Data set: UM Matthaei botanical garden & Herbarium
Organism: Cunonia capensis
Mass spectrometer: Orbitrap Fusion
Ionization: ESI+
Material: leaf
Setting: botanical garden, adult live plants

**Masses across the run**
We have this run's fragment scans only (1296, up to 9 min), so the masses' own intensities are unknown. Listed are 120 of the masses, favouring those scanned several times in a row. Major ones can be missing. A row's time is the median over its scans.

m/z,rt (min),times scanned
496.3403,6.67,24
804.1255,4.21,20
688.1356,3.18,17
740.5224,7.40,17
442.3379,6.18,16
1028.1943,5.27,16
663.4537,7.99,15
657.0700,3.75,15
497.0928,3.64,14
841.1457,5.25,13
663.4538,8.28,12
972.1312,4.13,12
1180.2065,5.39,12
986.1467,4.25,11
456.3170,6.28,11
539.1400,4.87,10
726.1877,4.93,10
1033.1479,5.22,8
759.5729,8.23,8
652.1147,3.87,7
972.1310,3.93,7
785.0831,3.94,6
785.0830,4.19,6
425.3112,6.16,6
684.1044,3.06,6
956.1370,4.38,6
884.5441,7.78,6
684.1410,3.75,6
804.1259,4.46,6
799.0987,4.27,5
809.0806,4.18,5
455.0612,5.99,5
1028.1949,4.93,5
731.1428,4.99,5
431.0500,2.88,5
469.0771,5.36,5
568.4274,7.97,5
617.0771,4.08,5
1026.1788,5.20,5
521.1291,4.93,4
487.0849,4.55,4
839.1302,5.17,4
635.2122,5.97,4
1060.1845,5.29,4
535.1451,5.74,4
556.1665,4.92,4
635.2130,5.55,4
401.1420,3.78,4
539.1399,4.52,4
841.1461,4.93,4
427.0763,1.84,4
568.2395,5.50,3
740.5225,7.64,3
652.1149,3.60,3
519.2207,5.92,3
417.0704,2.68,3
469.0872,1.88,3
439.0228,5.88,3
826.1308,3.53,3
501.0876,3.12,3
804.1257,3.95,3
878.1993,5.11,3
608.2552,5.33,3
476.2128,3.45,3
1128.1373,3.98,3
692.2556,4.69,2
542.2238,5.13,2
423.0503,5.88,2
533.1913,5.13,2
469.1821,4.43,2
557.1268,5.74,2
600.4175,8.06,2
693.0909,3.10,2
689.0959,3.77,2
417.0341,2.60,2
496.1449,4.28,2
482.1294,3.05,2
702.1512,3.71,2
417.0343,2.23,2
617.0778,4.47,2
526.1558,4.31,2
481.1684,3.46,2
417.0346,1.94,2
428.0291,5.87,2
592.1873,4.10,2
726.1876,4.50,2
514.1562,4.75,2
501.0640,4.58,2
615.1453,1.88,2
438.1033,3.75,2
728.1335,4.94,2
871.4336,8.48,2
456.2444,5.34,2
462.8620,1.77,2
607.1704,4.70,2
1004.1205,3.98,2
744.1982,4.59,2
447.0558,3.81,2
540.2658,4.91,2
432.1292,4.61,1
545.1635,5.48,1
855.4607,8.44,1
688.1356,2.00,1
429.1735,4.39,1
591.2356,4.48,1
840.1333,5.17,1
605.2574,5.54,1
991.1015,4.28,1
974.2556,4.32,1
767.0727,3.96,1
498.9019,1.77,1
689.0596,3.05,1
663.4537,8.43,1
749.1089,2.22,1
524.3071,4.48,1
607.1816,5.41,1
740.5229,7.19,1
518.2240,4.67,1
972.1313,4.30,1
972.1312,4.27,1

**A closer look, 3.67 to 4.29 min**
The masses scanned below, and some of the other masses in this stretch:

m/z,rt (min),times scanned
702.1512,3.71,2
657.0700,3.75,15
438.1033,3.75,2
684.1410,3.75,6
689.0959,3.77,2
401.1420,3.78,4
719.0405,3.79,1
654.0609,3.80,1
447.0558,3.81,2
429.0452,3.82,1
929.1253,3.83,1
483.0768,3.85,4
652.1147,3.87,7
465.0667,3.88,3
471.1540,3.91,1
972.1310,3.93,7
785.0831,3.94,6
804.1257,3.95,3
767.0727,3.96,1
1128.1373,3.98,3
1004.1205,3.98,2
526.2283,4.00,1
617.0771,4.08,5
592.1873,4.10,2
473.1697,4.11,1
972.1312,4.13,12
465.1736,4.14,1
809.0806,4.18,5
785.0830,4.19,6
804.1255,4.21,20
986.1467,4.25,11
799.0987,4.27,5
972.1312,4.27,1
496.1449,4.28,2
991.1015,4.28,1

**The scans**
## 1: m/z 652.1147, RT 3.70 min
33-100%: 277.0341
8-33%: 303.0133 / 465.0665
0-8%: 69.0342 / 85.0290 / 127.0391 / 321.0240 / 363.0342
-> [M+NH4]+ of Corilagin (C27H22O18); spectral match. O=C(OC1OC2COC(=O)c3cc(O)c(O)c(O)c3-c3c(cc(O)c(O)c3O)C(=O)OC(C2O)C1O)c1cc(O)c(O)c(O)c1 No standard was run, so an isomer is possible. Belongs to Tannins.
Peak assignments: 465.0665 C20H17O13+ | 363.0342 C16H11O10+ | 321.0240 C14H9O9+ | 277.0341 C13H9O7+ | 85.0290 C4H5O2+

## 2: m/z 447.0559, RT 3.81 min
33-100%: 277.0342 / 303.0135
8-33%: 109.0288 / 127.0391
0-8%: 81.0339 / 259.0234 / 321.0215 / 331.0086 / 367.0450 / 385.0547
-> The ion is C20H15O12+. Class: Tannins.
Peak assignments: 385.0547 C19H13O9+ (CH2O3 lost) | 277.0342 C13H9O7+ | 259.0234 C13H7O6+ | 109.0288 C6H5O2+ | 81.0339 C5H5O+

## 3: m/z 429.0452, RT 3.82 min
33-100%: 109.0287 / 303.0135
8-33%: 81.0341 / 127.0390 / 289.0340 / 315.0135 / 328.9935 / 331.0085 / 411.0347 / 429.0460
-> The ion is C20H13O11+.
Peak assignments: 429.0460 C20H13O11+ precursor | 411.0347 C20H11O10+ (H2O lost) | 289.0340 C14H9O7+ | 109.0287 C6H5O2+ | 81.0341 C5H5O+

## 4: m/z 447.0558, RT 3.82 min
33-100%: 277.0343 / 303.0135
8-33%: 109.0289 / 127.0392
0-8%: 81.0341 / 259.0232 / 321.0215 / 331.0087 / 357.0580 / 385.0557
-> The ion is C20H15O12+. Class: Tannins.
Peak assignments: 385.0557 C19H13O9+ (CH2O3 lost) | 277.0343 C13H9O7+ | 259.0232 C13H7O6+ | 109.0289 C6H5O2+ | 81.0341 C5H5O+

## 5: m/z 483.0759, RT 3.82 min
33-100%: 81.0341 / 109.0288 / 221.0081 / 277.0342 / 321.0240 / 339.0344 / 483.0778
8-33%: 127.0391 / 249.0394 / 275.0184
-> The ion is C20H19O14+.
Peak assignments: 483.0778 C20H19O14+ precursor | 339.0344 C14H11O10+ | 321.0240 C14H9O9+ | 277.0342 C13H9O7+ | 275.0184 C13H7O7+ | 249.0394 C12H9O6+ | 109.0288 C6H5O2+ | 81.0341 C5H5O+

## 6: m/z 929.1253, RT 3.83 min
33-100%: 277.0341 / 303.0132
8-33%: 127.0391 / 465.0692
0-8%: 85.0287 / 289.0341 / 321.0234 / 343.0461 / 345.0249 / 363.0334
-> The ion is C40H33O26+. Class: Tannins.
Peak assignments: 363.0334 C16H11O10+ | 345.0249 C16H9O9+ | 343.0461 C17H11O8+ | 321.0234 C14H9O9+ | 289.0341 C14H9O7+ | 277.0341 C13H9O7+

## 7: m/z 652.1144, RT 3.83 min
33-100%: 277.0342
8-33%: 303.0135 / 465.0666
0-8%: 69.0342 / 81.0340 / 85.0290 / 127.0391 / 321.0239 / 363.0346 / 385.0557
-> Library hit: Corilagin; C27H22O18; [M+NH4]+; O=C(OC1OC2COC(=O)c3cc(O)c(O)c(O)c3-c3c(cc(O)c(O)c3O)C(=O)OC(C2O)C1O)c1cc(O)c(O)c(O)c1. Isomers are not excluded. (Tannins).
Peak assignments: 465.0666 C20H17O13+ | 363.0346 C16H11O10+ | 321.0239 C14H9O9+ | 277.0342 C13H9O7+ | 85.0290 C4H5O2+

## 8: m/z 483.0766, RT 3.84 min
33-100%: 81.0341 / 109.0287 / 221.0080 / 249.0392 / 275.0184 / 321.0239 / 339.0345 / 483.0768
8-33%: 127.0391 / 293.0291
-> The ion is C20H19O14+.
Peak assignments: 483.0768 C20H19O14+ precursor | 339.0345 C14H11O10+ | 321.0239 C14H9O9+ | 293.0291 C13H9O8+ | 275.0184 C13H7O7+ | 249.0392 C12H9O6+ | 109.0287 C6H5O2+ | 81.0341 C5H5O+

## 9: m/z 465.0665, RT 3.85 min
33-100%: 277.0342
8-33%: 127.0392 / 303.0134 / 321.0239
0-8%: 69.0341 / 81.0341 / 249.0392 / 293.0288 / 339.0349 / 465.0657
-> The ion is C20H17O13+. Class: Tannins.
Peak assignments: 465.0657 C20H17O13+ precursor | 339.0349 C14H11O10+ | 321.0239 C14H9O9+ | 293.0288 C13H9O8+ | 277.0342 C13H9O7+ | 249.0392 C12H9O6+ | 81.0341 C5H5O+ | 69.0341 C4H5O+

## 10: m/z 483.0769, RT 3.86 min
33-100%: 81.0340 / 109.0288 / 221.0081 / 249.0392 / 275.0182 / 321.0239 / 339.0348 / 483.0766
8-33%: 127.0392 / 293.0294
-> The ion is C20H19O14+.
Peak assignments: 483.0766 C20H19O14+ precursor | 339.0348 C14H11O10+ | 321.0239 C14H9O9+ | 293.0294 C13H9O8+ | 275.0182 C13H7O7+ | 249.0392 C12H9O6+ | 109.0288 C6H5O2+ | 81.0340 C5H5O+

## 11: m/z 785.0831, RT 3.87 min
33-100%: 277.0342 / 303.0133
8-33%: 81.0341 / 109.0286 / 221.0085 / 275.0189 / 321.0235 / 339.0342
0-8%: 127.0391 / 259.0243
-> The ion is C34H25O22+. Class: Tannins.
Peak assignments: 339.0342 C14H11O10+ | 321.0235 C14H9O9+ | 277.0342 C13H9O7+ | 275.0189 C13H7O7+ | 259.0243 C13H7O6+ | 109.0286 C6H5O2+ | 81.0341 C5H5O+

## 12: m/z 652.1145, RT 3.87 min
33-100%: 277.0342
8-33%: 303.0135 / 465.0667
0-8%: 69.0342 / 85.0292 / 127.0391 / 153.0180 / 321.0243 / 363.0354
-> Putatively Corilagin (C27H22O18, [M+NH4]+): Oc1cc2c(c(O)c1O)-c1c(cc(O)c(O)c1O)C(=O)OC1C(O)C(COC2=O)OC(OC(=O)c2cc(O)c(O)c(O)c2)C1O Stereochemistry is not determined. (Phenylpropanoids and polyketides > Tannins).
Peak assignments: 465.0667 C20H17O13+ | 363.0354 C16H11O10+ | 321.0243 C14H9O9+ | 277.0342 C13H9O7+ | 85.0292 C4H5O2+

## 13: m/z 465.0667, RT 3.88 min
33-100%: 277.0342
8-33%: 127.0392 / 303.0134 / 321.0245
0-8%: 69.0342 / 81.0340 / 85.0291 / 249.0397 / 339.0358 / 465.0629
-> The ion is C20H17O13+. Class: Tannins.
Peak assignments: 465.0629 C20H17O13+ precursor | 339.0358 C14H11O10+ | 321.0245 C14H9O9+ | 277.0342 C13H9O7+ | 249.0397 C12H9O6+ | 85.0291 C4H5O2+ | 81.0340 C5H5O+ | 69.0342 C4H5O+

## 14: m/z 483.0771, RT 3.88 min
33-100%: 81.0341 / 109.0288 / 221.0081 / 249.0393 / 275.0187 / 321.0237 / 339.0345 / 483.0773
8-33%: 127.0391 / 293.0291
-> The ion is C20H19O14+.
Peak assignments: 483.0773 C20H19O14+ precursor | 339.0345 C14H11O10+ | 321.0237 C14H9O9+ | 293.0291 C13H9O8+ | 275.0187 C13H7O7+ | 249.0393 C12H9O6+ | 109.0288 C6H5O2+ | 81.0341 C5H5O+

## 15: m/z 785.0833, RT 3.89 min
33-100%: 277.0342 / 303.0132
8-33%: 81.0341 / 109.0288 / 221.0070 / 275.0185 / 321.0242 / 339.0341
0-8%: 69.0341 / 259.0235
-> The ion is C34H25O22+. Class: Tannins.
Peak assignments: 339.0341 C14H11O10+ | 321.0242 C14H9O9+ | 277.0342 C13H9O7+ | 275.0185 C13H7O7+ | 259.0235 C13H7O6+ | 109.0288 C6H5O2+ | 81.0341 C5H5O+ | 69.0341 C4H5O+

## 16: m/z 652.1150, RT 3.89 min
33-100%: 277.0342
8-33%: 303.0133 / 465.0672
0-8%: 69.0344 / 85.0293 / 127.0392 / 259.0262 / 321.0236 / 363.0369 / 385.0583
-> [M+NH4]+ of Corilagin (C27H22O18); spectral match. c1(C(=O)OC2OC3COC(=O)c4cc(O)c(O)c(O)c4-c4c(cc(O)c(O)c4O)C(=O)OC(C3O)C2O)cc(O)c(O)c(O)c1 Regioisomers cannot be ruled out by MS2. Compound class: Tannins.
Peak assignments: 465.0672 C20H17O13+ | 321.0236 C14H9O9+ | 277.0342 C13H9O7+ | 85.0293 C4H5O2+

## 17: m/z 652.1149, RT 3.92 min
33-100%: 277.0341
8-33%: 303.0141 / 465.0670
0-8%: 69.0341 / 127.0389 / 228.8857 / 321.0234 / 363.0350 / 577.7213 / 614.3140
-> Putatively Corilagin (C27H22O18, [M+NH4]+): O=C(OC1OC2COC(=O)c3cc(O)c(O)c(O)c3-c3c(cc(O)c(O)c3O)C(=O)OC(C2O)C1O)c1cc(O)c(O)c(O)c1 No standard was run, so an isomer is possible. Compound class: Phenylpropanoids and polyketides / Tannins.
Peak assignments: 465.0670 C20H17O13+ | 363.0350 C16H11O10+ | 321.0234 C14H9O9+ | 277.0341 C13H9O7+

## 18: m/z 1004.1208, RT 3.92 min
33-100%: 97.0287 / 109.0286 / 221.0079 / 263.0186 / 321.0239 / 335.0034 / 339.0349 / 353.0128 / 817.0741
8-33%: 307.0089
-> By mass alone: 109.0286 C6H5O2+, 97.0287 C5H5O2+. No formula scored well. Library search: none.

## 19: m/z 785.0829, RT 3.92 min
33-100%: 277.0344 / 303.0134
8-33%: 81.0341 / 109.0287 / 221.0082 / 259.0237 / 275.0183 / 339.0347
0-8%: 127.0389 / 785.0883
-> The ion is C34H25O22+. Class: Tannins.
Peak assignments: 785.0883 C34H25O22+ precursor | 339.0347 C14H11O10+ | 277.0344 C13H9O7+ | 275.0183 C13H7O7+ | 259.0237 C13H7O6+ | 109.0287 C6H5O2+ | 81.0341 C5H5O+

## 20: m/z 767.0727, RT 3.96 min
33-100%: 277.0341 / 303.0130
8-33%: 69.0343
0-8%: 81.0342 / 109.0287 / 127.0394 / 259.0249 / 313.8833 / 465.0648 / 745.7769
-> Best ion formula, uncertain: C34H23O21+. Class: Tannins.
Peak assignments: 277.0341 C13H9O7+ | 259.0249 C13H7O6+ | 109.0287 C6H5O2+ | 81.0342 C5H5O+ | 69.0343 C4H5O+

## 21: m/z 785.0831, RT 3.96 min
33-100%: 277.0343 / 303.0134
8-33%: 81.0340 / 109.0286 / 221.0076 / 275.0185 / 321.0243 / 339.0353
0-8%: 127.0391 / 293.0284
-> The ion is C34H25O22+. Class: Tannins.
Peak assignments: 339.0353 C14H11O10+ | 321.0243 C14H9O9+ | 293.0284 C13H9O8+ | 277.0343 C13H9O7+ | 275.0185 C13H7O7+ | 109.0286 C6H5O2+ | 81.0340 C5H5O+

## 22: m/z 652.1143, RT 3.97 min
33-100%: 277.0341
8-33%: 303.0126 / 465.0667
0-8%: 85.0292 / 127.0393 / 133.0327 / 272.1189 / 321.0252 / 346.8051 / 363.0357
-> Corilagin, C27H22O18, [M+NH4]+, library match (level 2). SMILES O=C(OC1OC2COC(=O)c3cc(O)c(O)c(O)c3-c3c(cc(O)c(O)c3O)C(=O)OC(C2O)C1O)c1cc(O)c(O)c(O)c1 Isomers are not excluded. Class: Phenylpropanoids and polyketides / Tannins.
Peak assignments: 465.0667 C20H17O13+ | 363.0357 C16H11O10+ | 321.0252 C14H9O9+ | 277.0341 C13H9O7+ | 85.0292 C4H5O2+

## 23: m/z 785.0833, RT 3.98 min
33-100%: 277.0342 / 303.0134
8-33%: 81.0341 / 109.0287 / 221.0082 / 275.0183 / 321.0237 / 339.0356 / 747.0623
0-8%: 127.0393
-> The ion is C34H25O22+. Class: Tannins.
Peak assignments: 339.0356 C14H11O10+ | 321.0237 C14H9O9+ | 277.0342 C13H9O7+ | 275.0183 C13H7O7+ | 109.0287 C6H5O2+ | 81.0341 C5H5O+

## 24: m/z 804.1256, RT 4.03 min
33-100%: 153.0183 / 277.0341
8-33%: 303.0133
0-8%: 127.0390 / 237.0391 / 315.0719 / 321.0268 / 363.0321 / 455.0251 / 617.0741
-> [M+NH4]+ of C34H26O22; a weak lead is O=C(OC1OC2COC(=O)c3cc(O)c(O)c(O)c3-c3c(cc(O)c(O)c3O)C(=O)OC(C2O)C1OC(=O)c1cc(O)c(O)c(O)c1)c1cc(O)c(O)c(O)c1 or something close to it. Class: Tannins.
Peak assignments: 277.0341 C13H9O7+ | 153.0183 C7H5O4+

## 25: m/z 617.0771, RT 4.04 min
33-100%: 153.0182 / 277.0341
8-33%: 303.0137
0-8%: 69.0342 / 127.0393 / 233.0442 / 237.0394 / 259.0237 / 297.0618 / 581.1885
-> The ion is C27H21O17+. Class: Tannins.
Peak assignments: 277.0341 C13H9O7+ | 153.0182 C7H5O4+

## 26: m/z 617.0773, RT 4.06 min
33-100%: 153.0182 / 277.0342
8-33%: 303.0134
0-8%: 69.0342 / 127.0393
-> The ion is C27H21O17+. Class: Tannins.
Peak assignments: 277.0342 C13H9O7+ | 153.0182 C7H5O4+

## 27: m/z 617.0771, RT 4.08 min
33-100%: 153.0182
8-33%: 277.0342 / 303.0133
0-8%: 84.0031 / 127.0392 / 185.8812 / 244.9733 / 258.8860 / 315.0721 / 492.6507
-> The ion is C27H21O17+. Class: Tannins.
Peak assignments: 277.0342 C13H9O7+ | 153.0182 C7H5O4+

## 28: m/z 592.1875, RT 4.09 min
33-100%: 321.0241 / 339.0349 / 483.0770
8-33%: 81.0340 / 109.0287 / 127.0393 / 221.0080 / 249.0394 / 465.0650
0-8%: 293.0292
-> C24H34NO16+; most likely C24H30O16 as [M+NH4]+. No structure assigned.
Peak assignments: 339.0349 C14H11O10+ | 321.0241 C14H9O9+ | 293.0292 C13H9O8+ | 249.0394 C12H9O6+ | 109.0287 C6H5O2+ | 81.0340 C5H5O+

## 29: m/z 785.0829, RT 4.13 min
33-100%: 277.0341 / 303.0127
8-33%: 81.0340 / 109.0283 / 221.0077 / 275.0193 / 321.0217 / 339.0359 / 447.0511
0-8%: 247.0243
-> The ion is C34H25O22+. Class: Tannins.
Peak assignments: 339.0359 C14H11O10+ | 277.0341 C13H9O7+ | 275.0193 C13H7O7+ | 247.0243 C12H7O6+ | 109.0283 C6H5O2+ | 81.0340 C5H5O+

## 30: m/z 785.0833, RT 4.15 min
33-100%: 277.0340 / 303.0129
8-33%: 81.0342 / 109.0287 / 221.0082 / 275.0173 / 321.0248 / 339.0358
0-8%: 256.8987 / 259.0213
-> The ion is C34H25O22+. Class: Tannins.
Peak assignments: 339.0358 C14H11O10+ | 321.0248 C14H9O9+ | 277.0340 C13H9O7+ | 109.0287 C6H5O2+ | 81.0342 C5H5O+

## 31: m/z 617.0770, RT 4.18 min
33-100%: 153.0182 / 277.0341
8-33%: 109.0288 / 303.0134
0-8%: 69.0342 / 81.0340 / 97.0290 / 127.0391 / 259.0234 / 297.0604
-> The ion is C27H21O17+. Class: Tannins.
Peak assignments: 277.0341 C13H9O7+ | 259.0234 C13H7O6+ | 153.0182 C7H5O4+ | 109.0288 C6H5O2+ | 81.0340 C5H5O+

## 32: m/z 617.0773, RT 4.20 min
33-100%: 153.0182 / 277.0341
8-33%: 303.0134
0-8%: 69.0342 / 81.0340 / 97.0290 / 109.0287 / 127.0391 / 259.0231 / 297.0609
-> The ion is C27H21O17+. Class: Tannins.
Peak assignments: 297.0609 C13H13O8+ | 277.0341 C13H9O7+ | 259.0231 C13H7O6+ | 153.0182 C7H5O4+ | 109.0287 C6H5O2+ | 81.0340 C5H5O+

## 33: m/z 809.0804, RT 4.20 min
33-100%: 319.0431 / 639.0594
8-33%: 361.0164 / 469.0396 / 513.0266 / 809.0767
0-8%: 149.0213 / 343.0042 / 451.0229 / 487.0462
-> Appears at about the same time as scan 24, and together they fit one molecule, C34H26O22, as [M+NH4]+ there and [M+Na]+ here. [M+Na]+ of C34H26O22; a weak lead is O=C(OC1OC2COC(=O)c3cc(O)c(O)c(O)c3-c3c(cc(O)c(O)c3O)C(=O)OC(C2O)C1OC(=O)c1cc(O)c(O)c(O)c1)c1cc(O)c(O)c(O)c1 or something close to it. Class: Tannins.
Peak assignments: 809.0767 C34H26NaO22+ precursor | 513.0266 C21H14NaO14+ | 361.0164 C14H10NaO10+ | 319.0431 C13H12NaO8+ | 149.0213 C6H6NaO3+

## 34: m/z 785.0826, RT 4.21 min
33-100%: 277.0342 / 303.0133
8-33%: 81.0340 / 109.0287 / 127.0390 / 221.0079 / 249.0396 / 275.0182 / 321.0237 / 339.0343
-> The ion is C34H25O22+. Class: Tannins.
Peak assignments: 339.0343 C14H11O10+ | 321.0237 C14H9O9+ | 277.0342 C13H9O7+ | 275.0182 C13H7O7+ | 249.0396 C12H9O6+ | 109.0287 C6H5O2+ | 81.0340 C5H5O+

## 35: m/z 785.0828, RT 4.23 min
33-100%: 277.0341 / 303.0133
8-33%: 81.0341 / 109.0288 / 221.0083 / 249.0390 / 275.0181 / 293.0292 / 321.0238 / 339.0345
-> The ion is C34H25O22+. Class: Tannins.
Peak assignments: 339.0345 C14H11O10+ | 321.0238 C14H9O9+ | 293.0292 C13H9O8+ | 277.0341 C13H9O7+ | 275.0181 C13H7O7+ | 249.0390 C12H9O6+ | 109.0288 C6H5O2+ | 81.0341 C5H5O+

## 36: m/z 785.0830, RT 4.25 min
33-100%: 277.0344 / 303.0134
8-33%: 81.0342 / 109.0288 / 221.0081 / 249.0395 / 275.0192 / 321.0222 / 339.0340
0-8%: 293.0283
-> The ion is C34H25O22+. Class: Tannins.
Peak assignments: 339.0340 C14H11O10+ | 293.0283 C13H9O8+ | 277.0344 C13H9O7+ | 275.0192 C13H7O7+ | 249.0395 C12H9O6+ | 109.0288 C6H5O2+ | 81.0342 C5H5O+

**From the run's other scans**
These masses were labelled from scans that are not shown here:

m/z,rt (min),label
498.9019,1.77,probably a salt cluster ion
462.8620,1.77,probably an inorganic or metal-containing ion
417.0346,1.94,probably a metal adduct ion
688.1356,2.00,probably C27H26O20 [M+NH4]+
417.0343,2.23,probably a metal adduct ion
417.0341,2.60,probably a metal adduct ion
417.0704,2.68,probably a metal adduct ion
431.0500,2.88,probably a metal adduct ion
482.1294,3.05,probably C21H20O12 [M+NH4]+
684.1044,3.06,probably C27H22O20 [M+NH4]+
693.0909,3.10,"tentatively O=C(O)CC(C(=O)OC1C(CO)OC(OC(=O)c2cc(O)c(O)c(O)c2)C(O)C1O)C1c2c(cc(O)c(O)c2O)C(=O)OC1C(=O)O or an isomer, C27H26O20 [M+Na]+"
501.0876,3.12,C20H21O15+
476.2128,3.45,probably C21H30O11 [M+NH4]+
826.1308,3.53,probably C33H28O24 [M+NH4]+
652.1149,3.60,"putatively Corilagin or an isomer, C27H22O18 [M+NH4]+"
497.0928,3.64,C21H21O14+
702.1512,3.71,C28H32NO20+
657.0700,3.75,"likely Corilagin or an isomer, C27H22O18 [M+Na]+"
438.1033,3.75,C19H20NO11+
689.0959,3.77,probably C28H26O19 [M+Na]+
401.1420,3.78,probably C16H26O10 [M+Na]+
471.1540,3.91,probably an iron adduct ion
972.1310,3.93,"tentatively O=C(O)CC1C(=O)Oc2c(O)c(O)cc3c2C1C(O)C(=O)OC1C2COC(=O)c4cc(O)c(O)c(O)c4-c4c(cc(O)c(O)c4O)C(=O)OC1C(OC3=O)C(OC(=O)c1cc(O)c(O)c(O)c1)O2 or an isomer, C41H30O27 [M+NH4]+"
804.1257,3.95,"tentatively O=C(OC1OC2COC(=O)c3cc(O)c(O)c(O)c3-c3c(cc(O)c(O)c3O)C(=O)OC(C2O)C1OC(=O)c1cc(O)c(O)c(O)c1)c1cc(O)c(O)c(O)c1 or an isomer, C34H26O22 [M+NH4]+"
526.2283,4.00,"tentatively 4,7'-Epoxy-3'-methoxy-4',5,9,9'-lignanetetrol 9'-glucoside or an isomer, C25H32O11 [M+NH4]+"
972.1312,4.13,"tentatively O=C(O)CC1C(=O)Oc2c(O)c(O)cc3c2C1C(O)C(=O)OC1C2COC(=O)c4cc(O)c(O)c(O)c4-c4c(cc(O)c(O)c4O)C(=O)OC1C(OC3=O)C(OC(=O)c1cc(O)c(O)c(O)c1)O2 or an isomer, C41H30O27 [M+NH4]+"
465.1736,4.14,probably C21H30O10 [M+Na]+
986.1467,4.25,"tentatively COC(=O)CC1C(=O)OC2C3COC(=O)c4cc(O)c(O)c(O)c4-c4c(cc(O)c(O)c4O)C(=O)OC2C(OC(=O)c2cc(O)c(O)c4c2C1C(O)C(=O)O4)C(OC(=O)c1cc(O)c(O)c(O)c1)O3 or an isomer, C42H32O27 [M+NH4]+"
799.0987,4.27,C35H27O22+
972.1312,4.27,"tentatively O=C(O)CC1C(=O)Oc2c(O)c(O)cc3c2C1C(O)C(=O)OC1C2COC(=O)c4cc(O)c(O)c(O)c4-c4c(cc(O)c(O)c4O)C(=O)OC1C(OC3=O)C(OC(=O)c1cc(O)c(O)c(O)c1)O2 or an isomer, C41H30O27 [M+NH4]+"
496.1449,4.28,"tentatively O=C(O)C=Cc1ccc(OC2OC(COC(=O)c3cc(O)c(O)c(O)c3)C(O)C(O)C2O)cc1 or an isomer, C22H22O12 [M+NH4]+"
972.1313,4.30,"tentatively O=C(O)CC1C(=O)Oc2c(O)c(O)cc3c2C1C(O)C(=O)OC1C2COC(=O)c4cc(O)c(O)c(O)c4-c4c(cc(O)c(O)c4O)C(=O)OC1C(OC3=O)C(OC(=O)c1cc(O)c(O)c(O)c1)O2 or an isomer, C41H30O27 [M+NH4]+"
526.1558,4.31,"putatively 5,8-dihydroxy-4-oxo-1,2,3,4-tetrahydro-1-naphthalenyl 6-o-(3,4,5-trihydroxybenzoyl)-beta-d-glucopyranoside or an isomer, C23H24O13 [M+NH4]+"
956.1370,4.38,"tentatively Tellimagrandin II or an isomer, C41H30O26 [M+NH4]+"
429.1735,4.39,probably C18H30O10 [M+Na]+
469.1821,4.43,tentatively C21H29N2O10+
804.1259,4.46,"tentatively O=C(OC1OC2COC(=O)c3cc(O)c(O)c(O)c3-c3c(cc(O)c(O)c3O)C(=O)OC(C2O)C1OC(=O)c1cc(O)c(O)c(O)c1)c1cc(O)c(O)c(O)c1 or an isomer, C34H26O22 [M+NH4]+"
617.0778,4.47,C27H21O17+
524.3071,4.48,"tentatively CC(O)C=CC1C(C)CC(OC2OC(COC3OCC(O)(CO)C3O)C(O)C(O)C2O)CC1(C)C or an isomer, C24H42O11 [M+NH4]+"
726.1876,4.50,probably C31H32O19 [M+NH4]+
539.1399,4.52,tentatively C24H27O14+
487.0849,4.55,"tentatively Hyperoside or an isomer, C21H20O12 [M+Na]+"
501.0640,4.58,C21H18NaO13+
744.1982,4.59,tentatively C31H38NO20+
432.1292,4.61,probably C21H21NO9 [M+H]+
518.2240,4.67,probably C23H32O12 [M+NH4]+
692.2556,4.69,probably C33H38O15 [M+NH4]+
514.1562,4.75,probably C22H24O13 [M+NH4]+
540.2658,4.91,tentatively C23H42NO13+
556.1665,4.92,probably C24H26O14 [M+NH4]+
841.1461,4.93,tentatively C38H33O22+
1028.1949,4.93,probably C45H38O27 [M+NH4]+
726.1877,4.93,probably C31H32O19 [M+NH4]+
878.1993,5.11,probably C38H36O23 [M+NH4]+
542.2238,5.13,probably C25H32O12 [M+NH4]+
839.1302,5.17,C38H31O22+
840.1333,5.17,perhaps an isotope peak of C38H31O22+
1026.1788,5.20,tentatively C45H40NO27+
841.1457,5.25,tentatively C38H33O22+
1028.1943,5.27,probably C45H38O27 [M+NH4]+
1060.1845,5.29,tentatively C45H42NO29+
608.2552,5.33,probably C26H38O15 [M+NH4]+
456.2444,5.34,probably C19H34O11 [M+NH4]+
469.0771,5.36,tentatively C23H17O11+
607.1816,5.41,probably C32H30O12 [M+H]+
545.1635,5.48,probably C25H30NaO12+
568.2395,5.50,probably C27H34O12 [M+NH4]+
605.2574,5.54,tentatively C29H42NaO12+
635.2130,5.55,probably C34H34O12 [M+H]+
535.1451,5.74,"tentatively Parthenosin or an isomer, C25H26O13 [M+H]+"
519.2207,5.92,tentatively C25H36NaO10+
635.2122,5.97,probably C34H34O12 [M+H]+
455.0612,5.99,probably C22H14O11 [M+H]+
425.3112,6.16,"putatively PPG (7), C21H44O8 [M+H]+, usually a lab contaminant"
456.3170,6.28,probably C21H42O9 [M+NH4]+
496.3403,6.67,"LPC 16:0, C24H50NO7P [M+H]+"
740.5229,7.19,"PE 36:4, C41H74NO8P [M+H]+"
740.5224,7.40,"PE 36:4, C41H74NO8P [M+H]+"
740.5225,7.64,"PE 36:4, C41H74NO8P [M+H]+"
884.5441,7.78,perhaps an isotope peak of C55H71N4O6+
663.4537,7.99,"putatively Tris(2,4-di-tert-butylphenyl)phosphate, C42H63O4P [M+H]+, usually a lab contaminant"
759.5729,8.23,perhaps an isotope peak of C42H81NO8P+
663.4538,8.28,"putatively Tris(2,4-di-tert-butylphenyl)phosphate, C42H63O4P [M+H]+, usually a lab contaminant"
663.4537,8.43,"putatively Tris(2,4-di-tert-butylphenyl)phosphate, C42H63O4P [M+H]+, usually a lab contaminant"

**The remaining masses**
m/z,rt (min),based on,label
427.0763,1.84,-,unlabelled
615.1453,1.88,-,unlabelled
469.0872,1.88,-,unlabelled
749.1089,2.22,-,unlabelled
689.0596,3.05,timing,probably [M+Na]+ of the molecule that gives 684.1044 (C27H22O20)
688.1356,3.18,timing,probably [M+NH4]+ of the molecule that gives 693.0909 (C27H26O20)
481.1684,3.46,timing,probably [M+Na]+ of the molecule that gives 476.2128 (C21H30O11)
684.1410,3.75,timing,probably [M+NH4]+ of the molecule that gives 689.0959 (C28H26O19)
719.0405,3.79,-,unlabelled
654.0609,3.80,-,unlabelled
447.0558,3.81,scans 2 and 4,C20H15O12+
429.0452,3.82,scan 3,C20H13O11+
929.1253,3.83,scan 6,C40H33O26+
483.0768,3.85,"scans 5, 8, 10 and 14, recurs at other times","C20H19O14+ (perhaps background, or a peak's tail)"
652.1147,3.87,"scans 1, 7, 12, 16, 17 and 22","putatively Corilagin or an isomer, C27H22O18 [M+NH4]+"
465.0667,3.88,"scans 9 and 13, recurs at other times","C20H17O13+ (perhaps background, or a peak's tail)"
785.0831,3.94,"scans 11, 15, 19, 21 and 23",C34H25O22+
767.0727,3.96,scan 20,tentatively C34H23O21+
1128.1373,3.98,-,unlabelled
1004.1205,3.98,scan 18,unlabelled
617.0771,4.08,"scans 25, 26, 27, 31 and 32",C27H21O17+
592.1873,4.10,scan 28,probably C24H30O16 [M+NH4]+
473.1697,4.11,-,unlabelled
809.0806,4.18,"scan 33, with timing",probably [M+Na]+ of the molecule that gives 804.1255 (C34H26O22)
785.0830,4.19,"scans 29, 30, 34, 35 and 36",C34H25O22+
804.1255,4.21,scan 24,"tentatively O=C(OC1OC2COC(=O)c3cc(O)c(O)c(O)c3-c3c(cc(O)c(O)c3O)C(=O)OC(C2O)C1OC(=O)c1cc(O)c(O)c(O)c1)c1cc(O)c(O)c(O)c1 or an isomer, C34H26O22 [M+NH4]+"
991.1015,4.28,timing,probably [M+Na]+ of the molecule that gives 986.1467 (C42H32O27)
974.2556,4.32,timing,probably [2M+NH4]+ of the molecule that gives 496.1449 (C22H22O12)
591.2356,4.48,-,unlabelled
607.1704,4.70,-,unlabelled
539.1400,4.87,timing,probably [M+H]+ of the molecule that gives 556.1665 (C24H26O14)
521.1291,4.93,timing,probably [M+H-H2O]+ of the molecule that gives 556.1665 (C24H26O14)
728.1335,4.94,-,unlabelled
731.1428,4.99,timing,probably [M+Na]+ of the molecule that gives 726.1877 (C31H32O19)
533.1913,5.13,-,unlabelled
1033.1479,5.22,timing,probably [M+Na]+ of the molecule that gives 1028.1943 (C45H38O27)
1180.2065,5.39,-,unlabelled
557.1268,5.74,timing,probably [M+Na]+ of the molecule that gives 535.1451 (tentatively Parthenosin or an isomer)
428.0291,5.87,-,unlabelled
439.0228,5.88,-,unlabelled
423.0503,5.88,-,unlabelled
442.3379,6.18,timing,"probably [M+NH4]+ of the molecule that gives 425.3112 (putatively PPG (7)), usually a lab contaminant"
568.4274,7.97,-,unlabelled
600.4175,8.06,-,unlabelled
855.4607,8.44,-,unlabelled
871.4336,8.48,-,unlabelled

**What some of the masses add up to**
- At 3.06 min, 2 masses probably come from one molecule, C27H22O20: 684.1044 [M+NH4]+ and 689.0596 [M+Na]+.
- At 3.10 min, 2 masses probably come from one molecule, tentatively O=C(O)CC(C(=O)OC1C(CO)OC(OC(=O)c2cc(O)c(O)c(O)c2)C(O)C1O)C1c2c(cc(O)c(O)c2O)C(=O)OC1C(=O)O or an isomer (C27H26O20): 693.0909 [M+Na]+ and 688.1356 [M+NH4]+.
- At 3.45 min, 2 masses probably come from one molecule, C21H30O11: 476.2128 [M+NH4]+ and 481.1684 [M+Na]+.
- At 3.77 min, 2 masses probably come from one molecule, C28H26O19: 689.0959 [M+Na]+ and 684.1410 [M+NH4]+.
- At 4.21 min, 2 masses probably come from one molecule, tentatively O=C(OC1OC2COC(=O)c3cc(O)c(O)c(O)c3-c3c(cc(O)c(O)c3O)C(=O)OC(C2O)C1OC(=O)c1cc(O)c(O)c(O)c1)c1cc(O)c(O)c(O)c1 or an isomer (C34H26O22): 804.1255 [M+NH4]+ and 809.0806 [M+Na]+.
- At 4.25 min, 2 masses probably come from one molecule, tentatively COC(=O)CC1C(=O)OC2C3COC(=O)c4cc(O)c(O)c(O)c4-c4c(cc(O)c(O)c4O)C(=O)OC2C(OC(=O)c2cc(O)c(O)c4c2C1C(O)C(=O)O4)C(OC(=O)c1cc(O)c(O)c(O)c1)O3 or an isomer (C42H32O27): 986.1467 [M+NH4]+ and 991.1015 [M+Na]+.
- At 4.28 min, 2 masses probably come from one molecule, tentatively O=C(O)C=Cc1ccc(OC2OC(COC(=O)c3cc(O)c(O)c(O)c3)C(O)C(O)C2O)cc1 or an isomer (C22H22O12): 496.1449 [M+NH4]+ and 974.2556 [2M+NH4]+.
- At 4.92 min, 3 masses probably come from one molecule, C24H26O14: 556.1665 [M+NH4]+, 539.1400 [M+H]+ and 521.1291 [M+H-H2O]+.
- At 4.93 min, 2 masses probably come from one molecule, C31H32O19: 726.1877 [M+NH4]+ and 731.1428 [M+Na]+.
- At 5.27 min, 2 masses probably come from one molecule, C45H38O27: 1028.1943 [M+NH4]+ and 1033.1479 [M+Na]+.
- At 5.74 min, 2 masses probably come from one molecule, tentatively Parthenosin or an isomer (C25H26O13): 535.1451 [M+H]+ and 557.1268 [M+Na]+.
- At 6.16 min, 2 masses probably come from one molecule, putatively PPG (7) (C21H44O8), usually a lab contaminant: 425.3112 [M+H]+ and 442.3379 [M+NH4]+.